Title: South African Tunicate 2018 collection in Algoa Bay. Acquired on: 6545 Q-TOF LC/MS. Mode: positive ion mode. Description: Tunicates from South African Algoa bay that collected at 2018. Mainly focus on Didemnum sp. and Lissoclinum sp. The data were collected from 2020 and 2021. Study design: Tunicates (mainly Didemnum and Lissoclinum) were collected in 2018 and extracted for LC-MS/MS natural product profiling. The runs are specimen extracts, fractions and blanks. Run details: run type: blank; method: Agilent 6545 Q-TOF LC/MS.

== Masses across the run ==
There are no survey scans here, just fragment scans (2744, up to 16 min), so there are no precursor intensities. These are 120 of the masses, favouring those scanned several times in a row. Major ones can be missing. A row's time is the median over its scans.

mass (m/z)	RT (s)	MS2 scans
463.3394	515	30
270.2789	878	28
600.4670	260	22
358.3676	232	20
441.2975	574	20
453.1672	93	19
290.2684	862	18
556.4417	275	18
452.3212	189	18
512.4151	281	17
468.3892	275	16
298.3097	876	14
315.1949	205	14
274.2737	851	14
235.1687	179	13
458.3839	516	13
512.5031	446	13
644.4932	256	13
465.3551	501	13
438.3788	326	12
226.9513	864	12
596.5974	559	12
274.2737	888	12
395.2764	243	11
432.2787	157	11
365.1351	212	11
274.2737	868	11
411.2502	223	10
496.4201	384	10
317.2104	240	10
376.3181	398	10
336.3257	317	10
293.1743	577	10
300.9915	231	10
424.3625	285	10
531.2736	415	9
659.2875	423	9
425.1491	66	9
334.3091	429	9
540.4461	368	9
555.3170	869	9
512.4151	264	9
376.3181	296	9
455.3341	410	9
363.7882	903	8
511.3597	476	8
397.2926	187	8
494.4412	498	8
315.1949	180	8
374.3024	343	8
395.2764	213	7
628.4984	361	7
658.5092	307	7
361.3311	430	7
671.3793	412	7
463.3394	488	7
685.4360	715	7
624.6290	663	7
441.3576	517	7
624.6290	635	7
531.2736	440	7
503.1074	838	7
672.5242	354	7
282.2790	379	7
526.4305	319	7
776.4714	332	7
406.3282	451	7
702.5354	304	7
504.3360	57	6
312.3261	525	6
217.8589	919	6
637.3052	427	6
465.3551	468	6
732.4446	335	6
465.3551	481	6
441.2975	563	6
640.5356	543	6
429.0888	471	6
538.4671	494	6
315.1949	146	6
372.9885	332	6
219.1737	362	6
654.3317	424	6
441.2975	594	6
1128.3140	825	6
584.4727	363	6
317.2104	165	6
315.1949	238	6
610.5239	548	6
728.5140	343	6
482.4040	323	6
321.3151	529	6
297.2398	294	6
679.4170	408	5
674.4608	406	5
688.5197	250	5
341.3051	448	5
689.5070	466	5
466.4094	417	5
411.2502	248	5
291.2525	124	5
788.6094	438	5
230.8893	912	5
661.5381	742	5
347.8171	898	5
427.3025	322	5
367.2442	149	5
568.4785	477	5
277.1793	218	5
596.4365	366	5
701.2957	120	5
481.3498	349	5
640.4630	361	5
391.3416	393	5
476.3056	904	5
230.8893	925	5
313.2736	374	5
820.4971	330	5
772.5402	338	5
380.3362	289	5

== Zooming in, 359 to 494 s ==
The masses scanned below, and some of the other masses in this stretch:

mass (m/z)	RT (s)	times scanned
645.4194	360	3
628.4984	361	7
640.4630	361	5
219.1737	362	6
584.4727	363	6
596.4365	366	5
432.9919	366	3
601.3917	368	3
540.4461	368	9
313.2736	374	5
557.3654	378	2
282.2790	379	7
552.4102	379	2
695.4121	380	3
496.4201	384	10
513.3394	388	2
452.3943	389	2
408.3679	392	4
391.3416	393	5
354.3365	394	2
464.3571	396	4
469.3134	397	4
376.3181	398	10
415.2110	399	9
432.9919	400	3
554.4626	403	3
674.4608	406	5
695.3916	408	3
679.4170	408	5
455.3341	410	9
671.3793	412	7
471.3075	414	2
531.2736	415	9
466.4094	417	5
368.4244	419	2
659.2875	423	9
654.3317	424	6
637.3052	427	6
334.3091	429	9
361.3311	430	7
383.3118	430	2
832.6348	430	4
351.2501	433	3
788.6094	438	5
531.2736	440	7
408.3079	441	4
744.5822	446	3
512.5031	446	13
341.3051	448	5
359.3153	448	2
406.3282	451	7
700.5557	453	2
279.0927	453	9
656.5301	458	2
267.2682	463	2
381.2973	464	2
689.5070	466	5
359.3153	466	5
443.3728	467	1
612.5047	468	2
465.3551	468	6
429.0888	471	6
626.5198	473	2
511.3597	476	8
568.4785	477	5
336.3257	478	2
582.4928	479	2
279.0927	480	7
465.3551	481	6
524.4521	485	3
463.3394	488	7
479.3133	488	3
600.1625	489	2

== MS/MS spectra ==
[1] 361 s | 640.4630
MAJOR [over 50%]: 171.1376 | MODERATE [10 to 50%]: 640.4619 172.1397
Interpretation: Ion C32H66NO11+, likely [M+NH4]+ of C32H62O11; structure open. Class: Fatty Acyls.
Possible structures for C32H62O11 [M+NH4]+ (probability): CCCCCCCC(=O)OCCOCCOCCOCCOCCOCCOCCOCCOC(=O)CCCCCCC, p=0.49 | CCCCCCCC(=O)OCCOCCOCCOCCOCCOCCOCCOCCOC(=O)C(CC)CCCC, p=0.05 | none of these, p=0.46
Annotated peaks: 640.4619 precursor | 171.1376 C10H19O2+

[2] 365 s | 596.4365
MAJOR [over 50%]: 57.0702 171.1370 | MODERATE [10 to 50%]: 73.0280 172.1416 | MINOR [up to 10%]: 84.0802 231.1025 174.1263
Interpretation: Ion C30H62NO10+, likely [M+NH4]+ of C30H58O10; structure open.
Possible structures for C30H58O10 [M+NH4]+ (probability): CCCCC(CC)C(=O)OCCOCCOCCOCCOCCOCCOCCOC(=O)C(CC)CCCC, p=0.31 | none of these, p=0.69
Annotated peaks: 171.1370 C10H19O2+ | 73.0280 C3H5O2+ | 57.0702 C4H9+

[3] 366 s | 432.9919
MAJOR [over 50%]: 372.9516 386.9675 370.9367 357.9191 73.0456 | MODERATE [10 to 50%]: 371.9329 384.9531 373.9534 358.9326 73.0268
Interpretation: Reads as inorganic or metal-containing ion. This scan alone may not settle the call.

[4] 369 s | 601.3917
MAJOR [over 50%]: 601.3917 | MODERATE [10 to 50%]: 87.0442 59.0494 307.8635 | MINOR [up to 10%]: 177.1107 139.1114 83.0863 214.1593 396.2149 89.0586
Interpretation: Comes out with scan 2, and together they fit one molecule, C30H58O10, as [M+NH4]+ there and [M+Na]+ here. So this ion is probably C30H58NaO10+.
Annotated peaks: 601.3917 precursor | 139.1114 C9H15O+ | 87.0442 C4H7O2+ | 83.0863 C6H11+ | 59.0494 C3H7O+

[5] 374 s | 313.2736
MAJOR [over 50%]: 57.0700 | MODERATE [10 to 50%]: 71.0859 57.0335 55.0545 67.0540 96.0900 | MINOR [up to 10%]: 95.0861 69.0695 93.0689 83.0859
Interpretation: The ion is C19H37O3+.
Annotated peaks: 95.0861 C7H11+ | 93.0689 C7H9+ | 83.0859 C6H11+ | 71.0859 C5H11+ | 69.0695 C5H9+ | 67.0540 C5H7+ | 57.0700 C4H9+ | 57.0335 C3H5O+ | 55.0545 C4H7+

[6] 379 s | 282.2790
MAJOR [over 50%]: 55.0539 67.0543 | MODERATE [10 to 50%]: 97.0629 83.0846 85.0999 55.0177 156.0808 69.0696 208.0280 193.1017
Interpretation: The ion is C18H36NO+.
Annotated peaks: 83.0846 C6H11+ | 69.0696 C5H9+ | 67.0543 C5H7+ | 55.0539 C4H7+ | 55.0177 C3H3O+

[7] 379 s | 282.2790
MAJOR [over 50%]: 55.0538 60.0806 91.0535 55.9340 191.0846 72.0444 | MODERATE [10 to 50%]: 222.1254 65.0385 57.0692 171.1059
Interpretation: The ion is C18H36NO+.
Annotated peaks: 91.0535 C7H7+ | 72.0444 C3H6NO+ | 65.0385 C5H5+ | 60.0806 C3H10N+ | 57.0692 C4H9+ | 55.0538 C4H7+

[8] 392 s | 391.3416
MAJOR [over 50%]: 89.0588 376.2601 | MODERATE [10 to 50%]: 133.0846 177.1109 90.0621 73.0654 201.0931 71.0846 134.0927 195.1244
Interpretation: [M+H]+ of C22H46O5; a weak lead is 2-[2-[2-(2-tetradecoxyethoxy)ethoxy]ethoxy]ethanol, CCCCCCCCCCCCCCOCCOCCOCCOCCO or something close to it.

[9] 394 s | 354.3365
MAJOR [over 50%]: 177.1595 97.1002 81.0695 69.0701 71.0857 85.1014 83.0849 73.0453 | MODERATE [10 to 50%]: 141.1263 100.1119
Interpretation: Tentative composition C22H44NO2+.
Annotated peaks: 97.1002 C7H13+ | 85.1014 C6H13+ | 83.0849 C6H11+ | 81.0695 C6H9+ | 71.0857 C5H11+ | 69.0701 C5H9+

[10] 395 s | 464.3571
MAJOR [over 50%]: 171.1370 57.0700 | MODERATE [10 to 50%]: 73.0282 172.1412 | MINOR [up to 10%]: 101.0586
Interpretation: Tetraethylene glycol di(2-ethylhexanoate), CCCCC(CC)C(=O)OCCOCCOCCOCCOC(=O)C(CC)CCCC; C24H46O7, [M+NH4]+. No standard was run.
Possible structures for C24H46O7 [M+NH4]+ (probability): Tetraethylene glycol di(2-ethylhexanoate), CCCCC(CC)C(=O)OCCOCCOCCOCCOC(=O)C(CC)CCCC, p=0.90 | none of these, p=0.10
Annotated peaks: 171.1370 C10H19O2+ | 73.0282 C3H5O2+ | 57.0700 C4H9+

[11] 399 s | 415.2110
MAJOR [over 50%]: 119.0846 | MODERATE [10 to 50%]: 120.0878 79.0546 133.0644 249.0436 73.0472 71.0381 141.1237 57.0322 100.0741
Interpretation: The ion is C24H31O6+.
Possible structures for C24H30O6 [M+H]+ (probability): Austinoneol, C=C1C2(C)CC3=C(C)C4(C=CC(=O)OC4(C)C)CCC3(C)C1(C(=O)OC)C(=O)C2O, p=0.14 | CCc1ccc(C2OC3COC(c4ccc(CC)cc4)OC3C(C(O)CO)O2)cc1, p=0.05 | Dimethyldibenzylidene sorbitol, Cc1ccc(C2OC3COC(c4ccc(C)c(C)c4)OC3C(C(O)CO)O2)cc1C, p=0.03 | none of these, p=0.78
Annotated peaks: 133.0644 C9H9O+ | 119.0846 C9H11+ | 79.0546 C6H7+

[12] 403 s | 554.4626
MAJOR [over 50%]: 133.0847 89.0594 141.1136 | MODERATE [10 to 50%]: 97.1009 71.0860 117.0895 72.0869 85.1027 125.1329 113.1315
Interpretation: Ion C29H64NO8+, likely [M+NH4]+ of C29H60O8; structure open.

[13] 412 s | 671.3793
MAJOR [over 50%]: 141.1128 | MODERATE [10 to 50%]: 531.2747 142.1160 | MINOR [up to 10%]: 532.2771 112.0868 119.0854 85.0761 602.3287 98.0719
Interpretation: Low-mass fragments fit 141.1128 C6H13N4+, 119.0854 C9H11+, 112.0868 C5H10N3+, 85.0761 C4H9N2+. No formula scored well. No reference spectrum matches.

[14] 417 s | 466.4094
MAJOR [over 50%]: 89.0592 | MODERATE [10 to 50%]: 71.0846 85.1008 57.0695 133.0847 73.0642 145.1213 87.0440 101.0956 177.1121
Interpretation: Ion C25H56NO6+, likely [M+NH4]+ of C25H52O6; structure open.
Possible structures for C25H52O6 [M+NH4]+ (probability): CCCCCCCCCCCCCCCOCCOCCOCCOCCOCCO, p=0.38 | CCCCCCCCOCCOCCOCCOCCOCCOCCCCCCC, p=0.04 | CCCCCCCCCCOCCOCCOCCOCCOCCOCCCCC, p=0.03 | none of these, p=0.55
Annotated peaks: 145.1213 C8H17O2+ | 101.0956 C6H13O+ | 87.0440 C4H7O2+ | 85.1008 C6H13+ | 73.0642 C4H9O+ | 71.0846 C5H11+ | 57.0695 C4H9+

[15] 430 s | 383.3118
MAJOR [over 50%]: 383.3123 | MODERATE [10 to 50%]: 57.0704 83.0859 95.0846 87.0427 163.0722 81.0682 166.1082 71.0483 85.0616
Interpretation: [M+Na]+ of C21H44O4; a weak lead is 2-[2-(2-pentadecoxyethoxy)ethoxy]ethanol, CCCCCCCCCCCCCCCOCCOCCOCCO or something close to it. This ion alone may not settle the call.
Annotated peaks: 383.3123 precursor | 95.0846 C7H11+ | 83.0859 C6H11+ | 71.0483 C4H7O+ | 57.0704 C4H9+

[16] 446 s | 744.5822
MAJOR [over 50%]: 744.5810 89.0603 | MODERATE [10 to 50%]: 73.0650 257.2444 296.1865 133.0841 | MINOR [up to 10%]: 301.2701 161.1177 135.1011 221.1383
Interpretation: Ion C38H82NO12+, likely [M+NH4]+ of C38H78O12; structure open.
Possible structures for C38H78O12 [M+NH4]+ (probability): CCCCCCCCCCCCCCCCOCCOCCOCCOCCOCCOCCOCCOCCOCCOCCOCCO, p=0.35 | CCCCCCCCCCCCOCCOCCOCCOCCOCCOCCOCCOCCOCCOCCOCCOCCCC, p=0.10 | CCCCCCCCCCOCCOCCOCCOCCOCCOCCOCCOCCOCCOCCOCCOCCCCCC, p=0.09 | none of these, p=0.46
Annotated peaks: 744.5810 precursor | 296.1865 C16H26NO4+ | 221.1383 C10H21O5+ | 161.1177 C8H17O3+ | 135.1011 C6H15O3+ | 89.0603 C4H9O2+ | 73.0650 C4H9O+

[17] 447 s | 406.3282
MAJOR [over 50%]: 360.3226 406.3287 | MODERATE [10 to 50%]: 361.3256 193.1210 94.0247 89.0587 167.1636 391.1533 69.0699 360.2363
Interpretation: Tentative composition C23H45NNaO3+. This ion alone may not settle the call.
Annotated peaks: 406.3287 precursor | 360.3226 C22H43NNaO+ | 69.0699 C5H9+

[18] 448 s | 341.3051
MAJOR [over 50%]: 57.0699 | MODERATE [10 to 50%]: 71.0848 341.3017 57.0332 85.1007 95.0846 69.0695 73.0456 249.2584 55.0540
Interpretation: Probably MG 18:0, C21H42O4, as [M+H-H2O]+.
Annotated peaks: 341.3017 precursor | 249.2584 C18H33+ | 95.0846 C7H11+ | 85.1007 C6H13+ | 71.0848 C5H11+ | 69.0695 C5H9+ | 57.0699 C4H9+ | 57.0332 C3H5O+ | 55.0540 C4H7+

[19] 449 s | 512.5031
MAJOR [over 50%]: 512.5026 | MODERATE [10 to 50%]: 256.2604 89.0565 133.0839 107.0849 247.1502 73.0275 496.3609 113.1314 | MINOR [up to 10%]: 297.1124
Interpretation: Tentative composition C32H66NO3+. This scan alone may not settle the call.

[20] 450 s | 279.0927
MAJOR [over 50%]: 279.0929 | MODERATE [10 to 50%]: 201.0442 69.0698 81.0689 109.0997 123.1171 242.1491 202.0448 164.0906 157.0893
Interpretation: Tentative composition C18H16OP+.

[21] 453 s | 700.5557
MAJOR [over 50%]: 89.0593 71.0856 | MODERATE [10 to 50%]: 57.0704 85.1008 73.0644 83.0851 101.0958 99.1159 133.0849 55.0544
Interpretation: Ion C36H78NO11+, likely [M+NH4]+ of C36H74O11; structure open.
Possible structures for C36H74O11 [M+NH4]+ (probability): CCCCCCCCCCCCCCCCOCCOCCOCCOCCOCCOCCOCCOCCOCCOCCO, p=0.51 | none of these, p=0.49
Annotated peaks: 133.0849 C6H13O3+ | 101.0958 C6H13O+ | 99.1159 C7H15+ | 89.0593 C4H9O2+ | 85.1008 C6H13+ | 83.0851 C6H11+ | 73.0644 C4H9O+ | 71.0856 C5H11+ | 57.0704 C4H9+ | 55.0544 C4H7+

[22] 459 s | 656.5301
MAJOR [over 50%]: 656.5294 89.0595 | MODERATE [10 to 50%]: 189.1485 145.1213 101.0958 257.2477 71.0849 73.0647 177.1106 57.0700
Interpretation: Ion C34H74NO10+, likely [M+NH4]+ of C34H70O10; structure open.
Annotated peaks: 656.5294 precursor | 257.2477 C16H33O2+ | 189.1485 C10H21O3+ | 145.1213 C8H17O2+ | 101.0958 C6H13O+ | 73.0647 C4H9O+ | 71.0849 C5H11+ | 57.0700 C4H9+

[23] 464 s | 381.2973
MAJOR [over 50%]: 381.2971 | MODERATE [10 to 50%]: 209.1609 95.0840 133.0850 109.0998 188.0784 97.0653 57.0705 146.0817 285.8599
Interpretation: Tentative composition C21H42NaO4+. This ion alone may not settle the call.

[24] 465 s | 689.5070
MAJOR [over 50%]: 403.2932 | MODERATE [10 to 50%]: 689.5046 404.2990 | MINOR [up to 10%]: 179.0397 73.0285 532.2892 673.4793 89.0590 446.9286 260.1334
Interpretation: Low-mass fragments fit 89.0590 C4H9O2+, 73.0285 C3H5O2+. No formula scored well. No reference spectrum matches.

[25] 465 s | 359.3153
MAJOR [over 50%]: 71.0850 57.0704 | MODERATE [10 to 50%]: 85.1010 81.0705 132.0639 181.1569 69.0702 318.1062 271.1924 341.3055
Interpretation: Tentatively the lipid MG 18:0 (C21H42O4, [M+H]+).
Annotated peaks: 341.3055 C21H41O3+ | 85.1010 C6H13+ | 81.0705 C6H9+ | 71.0850 C5H11+ | 69.0702 C5H9+ | 57.0704 C4H9+

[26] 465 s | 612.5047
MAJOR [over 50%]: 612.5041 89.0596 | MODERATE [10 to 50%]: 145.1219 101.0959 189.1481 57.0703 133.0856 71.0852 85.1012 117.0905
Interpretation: [M+NH4]+ of C32H66O9; a weak lead is CCCCCCCCCCCCOCCOCCOCCOCCOCCOCCOCCOCCOCCCC or something close to it.
Annotated peaks: 612.5041 precursor | 189.1481 C10H21O3+ | 145.1219 C8H17O2+ | 117.0905 C6H13O2+ | 101.0959 C6H13O+ | 85.1012 C6H13+ | 71.0852 C5H11+ | 57.0703 C4H9+

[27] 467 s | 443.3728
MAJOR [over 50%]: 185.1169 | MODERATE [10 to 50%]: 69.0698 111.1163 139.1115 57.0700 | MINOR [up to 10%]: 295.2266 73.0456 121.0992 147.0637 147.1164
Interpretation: Ion C26H51O5+, likely [M+H]+ of C26H50O5; structure open. Class: Fatty Acyls.
Annotated peaks: 185.1169 C10H17O3+ | 147.1164 C11H15+ | 139.1115 C9H15O+ | 111.1163 C8H15+ | 69.0698 C5H9+ | 57.0700 C4H9+

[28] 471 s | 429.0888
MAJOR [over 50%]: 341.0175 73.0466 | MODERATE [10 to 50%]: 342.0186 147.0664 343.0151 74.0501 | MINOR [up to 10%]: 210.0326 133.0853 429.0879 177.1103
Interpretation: Reads as siloxane background ion.

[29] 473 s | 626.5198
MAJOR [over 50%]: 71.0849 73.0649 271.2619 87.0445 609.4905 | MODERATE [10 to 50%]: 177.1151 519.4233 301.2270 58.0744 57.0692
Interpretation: Tentative composition C33H72NO9+.
Annotated peaks: 609.4905 C33H69O9+ | 271.2619 C17H35O2+ | 87.0445 C4H7O2+ | 73.0649 C4H9O+ | 71.0849 C5H11+ | 57.0692 C4H9+

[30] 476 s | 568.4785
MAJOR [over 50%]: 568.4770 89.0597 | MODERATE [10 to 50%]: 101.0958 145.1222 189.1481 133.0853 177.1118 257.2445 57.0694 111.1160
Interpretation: The ion is C30H66NO8+. Class: Organooxygen compounds.
Annotated peaks: 568.4770 precursor | 189.1481 C10H21O3+ | 145.1222 C8H17O2+ | 111.1160 C8H15+ | 101.0958 C6H13O+ | 57.0694 C4H9+

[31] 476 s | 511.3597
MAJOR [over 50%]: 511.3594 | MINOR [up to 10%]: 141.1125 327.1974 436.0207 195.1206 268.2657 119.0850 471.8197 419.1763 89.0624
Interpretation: Low-mass fragments fit 141.1125 C6H13N4+, 119.0850 C9H11+. No formula scored well. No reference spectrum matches.

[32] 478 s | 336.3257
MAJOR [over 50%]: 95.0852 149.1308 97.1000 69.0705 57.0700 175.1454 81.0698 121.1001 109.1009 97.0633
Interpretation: Tentatively the lipid FA 22:2 amide (C22H41NO, [M+H]+).

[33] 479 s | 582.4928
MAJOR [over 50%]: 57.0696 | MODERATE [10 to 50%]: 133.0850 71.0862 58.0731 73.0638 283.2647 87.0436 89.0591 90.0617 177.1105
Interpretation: Ion C31H68NO8+, likely [M+NH4]+ of C31H64O8; structure open.
Possible structures for C31H64O8 [M+NH4]+ (probability): CCCCCCCCCCCCCCCCCOCCOCCOCCOCCOCCOCCOCCO, p=0.38 | CCCCCCCCCCCCCOCCOCCOCCOCCOCCOCCOCCOCCCC, p=0.12 | CCCCCCCCCCOCCOCCOCCOCCOCCOCCOCCOCCCCCCC, p=0.04 | none of these, p=0.46
Annotated peaks: 87.0436 C4H7O2+ | 73.0638 C4H9O+ | 71.0862 C5H11+ | 57.0696 C4H9+

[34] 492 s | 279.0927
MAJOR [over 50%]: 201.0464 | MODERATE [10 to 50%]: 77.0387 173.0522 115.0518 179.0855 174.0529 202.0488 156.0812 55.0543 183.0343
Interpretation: Tentatively Triphenylphosphine oxide, O=P(c1ccccc1)(c1ccccc1)c1ccccc1 (C18H15OP, [M+H]+).

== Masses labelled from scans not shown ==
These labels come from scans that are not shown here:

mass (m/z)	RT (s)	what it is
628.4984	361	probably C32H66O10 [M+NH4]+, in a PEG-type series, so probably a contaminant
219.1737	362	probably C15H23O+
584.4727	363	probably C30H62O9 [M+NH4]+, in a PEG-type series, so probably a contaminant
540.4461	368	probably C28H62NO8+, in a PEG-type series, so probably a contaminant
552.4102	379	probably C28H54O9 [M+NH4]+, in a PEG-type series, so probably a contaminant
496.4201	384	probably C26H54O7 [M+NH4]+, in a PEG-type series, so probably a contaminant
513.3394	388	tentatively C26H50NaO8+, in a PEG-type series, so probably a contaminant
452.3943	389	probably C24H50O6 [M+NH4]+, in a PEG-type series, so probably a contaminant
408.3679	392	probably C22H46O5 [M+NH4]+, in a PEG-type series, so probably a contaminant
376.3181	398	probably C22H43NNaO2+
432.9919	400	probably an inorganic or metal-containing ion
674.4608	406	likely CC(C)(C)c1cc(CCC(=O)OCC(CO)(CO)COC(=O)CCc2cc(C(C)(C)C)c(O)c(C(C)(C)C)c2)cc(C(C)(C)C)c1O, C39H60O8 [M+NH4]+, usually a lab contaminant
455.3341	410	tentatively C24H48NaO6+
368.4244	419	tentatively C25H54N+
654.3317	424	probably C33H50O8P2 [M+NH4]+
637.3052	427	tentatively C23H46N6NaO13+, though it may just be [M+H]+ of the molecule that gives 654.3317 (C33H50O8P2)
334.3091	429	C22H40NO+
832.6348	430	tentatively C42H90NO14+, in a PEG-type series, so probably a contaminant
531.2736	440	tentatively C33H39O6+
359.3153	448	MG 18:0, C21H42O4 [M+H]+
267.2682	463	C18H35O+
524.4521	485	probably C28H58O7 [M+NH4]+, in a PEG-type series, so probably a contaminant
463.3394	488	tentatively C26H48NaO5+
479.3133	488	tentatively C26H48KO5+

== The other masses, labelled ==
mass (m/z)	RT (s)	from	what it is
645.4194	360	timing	probably [M+Na]+ of the molecule that gives 640.4630 (C32H62O11), in a PEG-type series, so probably a contaminant
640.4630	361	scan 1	probably C32H62O11 [M+NH4]+, in a PEG-type series, so probably a contaminant
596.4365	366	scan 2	probably C30H58O10 [M+NH4]+, in a PEG-type series, so probably a contaminant
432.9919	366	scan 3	probably an inorganic or metal-containing ion
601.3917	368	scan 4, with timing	probably [M+Na]+ of the molecule that gives 596.4365 (C30H58O10), in a PEG-type series, so probably a contaminant
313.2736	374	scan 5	C19H37O3+
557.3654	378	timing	probably [M+Na]+ of the molecule that gives 552.4102 (C28H54O9), in a PEG-type series, so probably a contaminant
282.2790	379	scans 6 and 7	C18H36NO+
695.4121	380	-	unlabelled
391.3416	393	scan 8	tentatively 2-[2-[2-(2-tetradecoxyethoxy)ethoxy]ethoxy]ethanol or an isomer, C22H46O5 [M+H]+, usually a lab contaminant
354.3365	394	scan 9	tentatively C22H44NO2+
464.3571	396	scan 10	Tetraethylene glycol di(2-ethylhexanoate), C24H46O7 [M+NH4]+, usually a lab contaminant
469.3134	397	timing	probably [M+Na]+ of the molecule that gives 464.3571 (Tetraethylene glycol di(2-ethylhexanoate)), usually a lab contaminant
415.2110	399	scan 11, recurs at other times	C24H31O6+ (perhaps background, or a peak's tail)
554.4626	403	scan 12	probably C29H60O8 [M+NH4]+
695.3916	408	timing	probably [M+K]+ of the molecule that gives 674.4608 (C39H60O8), usually a lab contaminant
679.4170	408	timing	probably [M+Na]+ of the molecule that gives 674.4608 (C39H60O8), usually a lab contaminant
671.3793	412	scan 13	unlabelled
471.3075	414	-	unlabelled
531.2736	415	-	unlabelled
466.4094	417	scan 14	probably C25H52O6 [M+NH4]+
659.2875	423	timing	probably [M+Na]+ of the molecule that gives 654.3317 (C33H50O8P2)
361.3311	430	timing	probably [M+H]+ of the molecule that gives 383.3118 (tentatively 2-[2-(2-pentadecoxyethoxy)ethoxy]ethanol or an isomer), usually a lab contaminant
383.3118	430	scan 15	tentatively 2-[2-(2-pentadecoxyethoxy)ethoxy]ethanol or an isomer, C21H44O4 [M+Na]+, usually a lab contaminant
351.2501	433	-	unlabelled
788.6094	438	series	probably a PEG-type polymer or detergent, in a series with steps of C2H4O
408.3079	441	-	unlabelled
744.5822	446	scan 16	probably C38H78O12 [M+NH4]+, in a PEG-type series, so probably a contaminant
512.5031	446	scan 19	tentatively C32H66NO3+
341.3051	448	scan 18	likely MG 18:0, C21H42O4 [M+H-H2O]+
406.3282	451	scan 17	tentatively C23H45NNaO3+
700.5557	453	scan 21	probably C36H74O11 [M+NH4]+, in a PEG-type series, so probably a contaminant
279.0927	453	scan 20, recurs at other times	tentatively C18H16OP+ (perhaps background, or a peak's tail)
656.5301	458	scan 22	probably C34H70O10 [M+NH4]+, in a PEG-type series, so probably a contaminant
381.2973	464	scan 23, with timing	probably [M+Na]+ of the molecule that gives 359.3153 (tentatively MG 18:0)
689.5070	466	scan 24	unlabelled
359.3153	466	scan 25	tentatively MG 18:0, C21H42O4 [M+H]+
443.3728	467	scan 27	probably C26H50O5 [M+H]+
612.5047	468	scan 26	tentatively CCCCCCCCCCCCOCCOCCOCCOCCOCCOCCOCCOCCOCCCC or an isomer, C32H66O9 [M+NH4]+, usually a lab contaminant
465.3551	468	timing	probably [M+Na]+ of the molecule that gives 443.3728 (C26H50O5)
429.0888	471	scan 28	probably a siloxane background ion
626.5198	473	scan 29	tentatively C33H72NO9+, in a PEG-type series, so probably a contaminant
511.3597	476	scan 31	unlabelled
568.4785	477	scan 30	C30H66NO8+, in a PEG-type series, so probably a contaminant
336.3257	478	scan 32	tentatively FA 22:2 amide, C22H41NO [M+H]+, usually a lab contaminant
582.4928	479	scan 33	probably C31H64O8 [M+NH4]+, in a PEG-type series, so probably a contaminant
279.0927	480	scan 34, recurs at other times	tentatively Triphenylphosphine oxide, C18H15OP [M+H]+, usually a lab contaminant (perhaps background, or a peak's tail)
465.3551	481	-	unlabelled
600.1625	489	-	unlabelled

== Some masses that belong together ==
- At 361 s, 2 masses probably come from one molecule, C32H62O11, in a PEG-type series, so probably a contaminant: 640.4630 [M+NH4]+ and 645.4194 [M+Na]+.
- At 366 s, 2 masses probably come from one molecule, C30H58O10, in a PEG-type series, so probably a contaminant: 596.4365 [M+NH4]+ and 601.3917 [M+Na]+.
- At 379 s, 2 masses probably come from one molecule, C28H54O9, in a PEG-type series, so probably a contaminant: 552.4102 [M+NH4]+ and 557.3654 [M+Na]+.
- At 396 s, 2 masses probably come from one molecule, Tetraethylene glycol di(2-ethylhexanoate) (C24H46O7), usually a lab contaminant: 464.3571 [M+NH4]+ and 469.3134 [M+Na]+.
- At 406 s, 3 masses probably come from one molecule, likely CC(C)(C)c1cc(CCC(=O)OCC(CO)(CO)COC(=O)CCc2cc(C(C)(C)C)c(O)c(C(C)(C)C)c2)cc(C(C)(C)C)c1O (C39H60O8), usually a lab contaminant: 674.4608 [M+NH4]+, 679.4170 [M+Na]+ and 695.3916 [M+K]+.
- At 424 s, 2 masses probably come from one molecule, C33H50O8P2: 654.3317 [M+NH4]+ and 659.2875 [M+Na]+.
- At 430 s, 2 masses probably come from one molecule, tentatively 2-[2-(2-pentadecoxyethoxy)ethoxy]ethanol or an isomer (C21H44O4), usually a lab contaminant: 383.3118 [M+Na]+ and 361.3311 [M+H]+.
- At 466 s, 2 masses probably come from one molecule, tentatively MG 18:0 (C21H42O4): 359.3153 [M+H]+ and 381.2973 [M+Na]+.
- At 467 s, 2 masses probably come from one molecule, C26H50O5: 443.3728 [M+H]+ and 465.3551 [M+Na]+.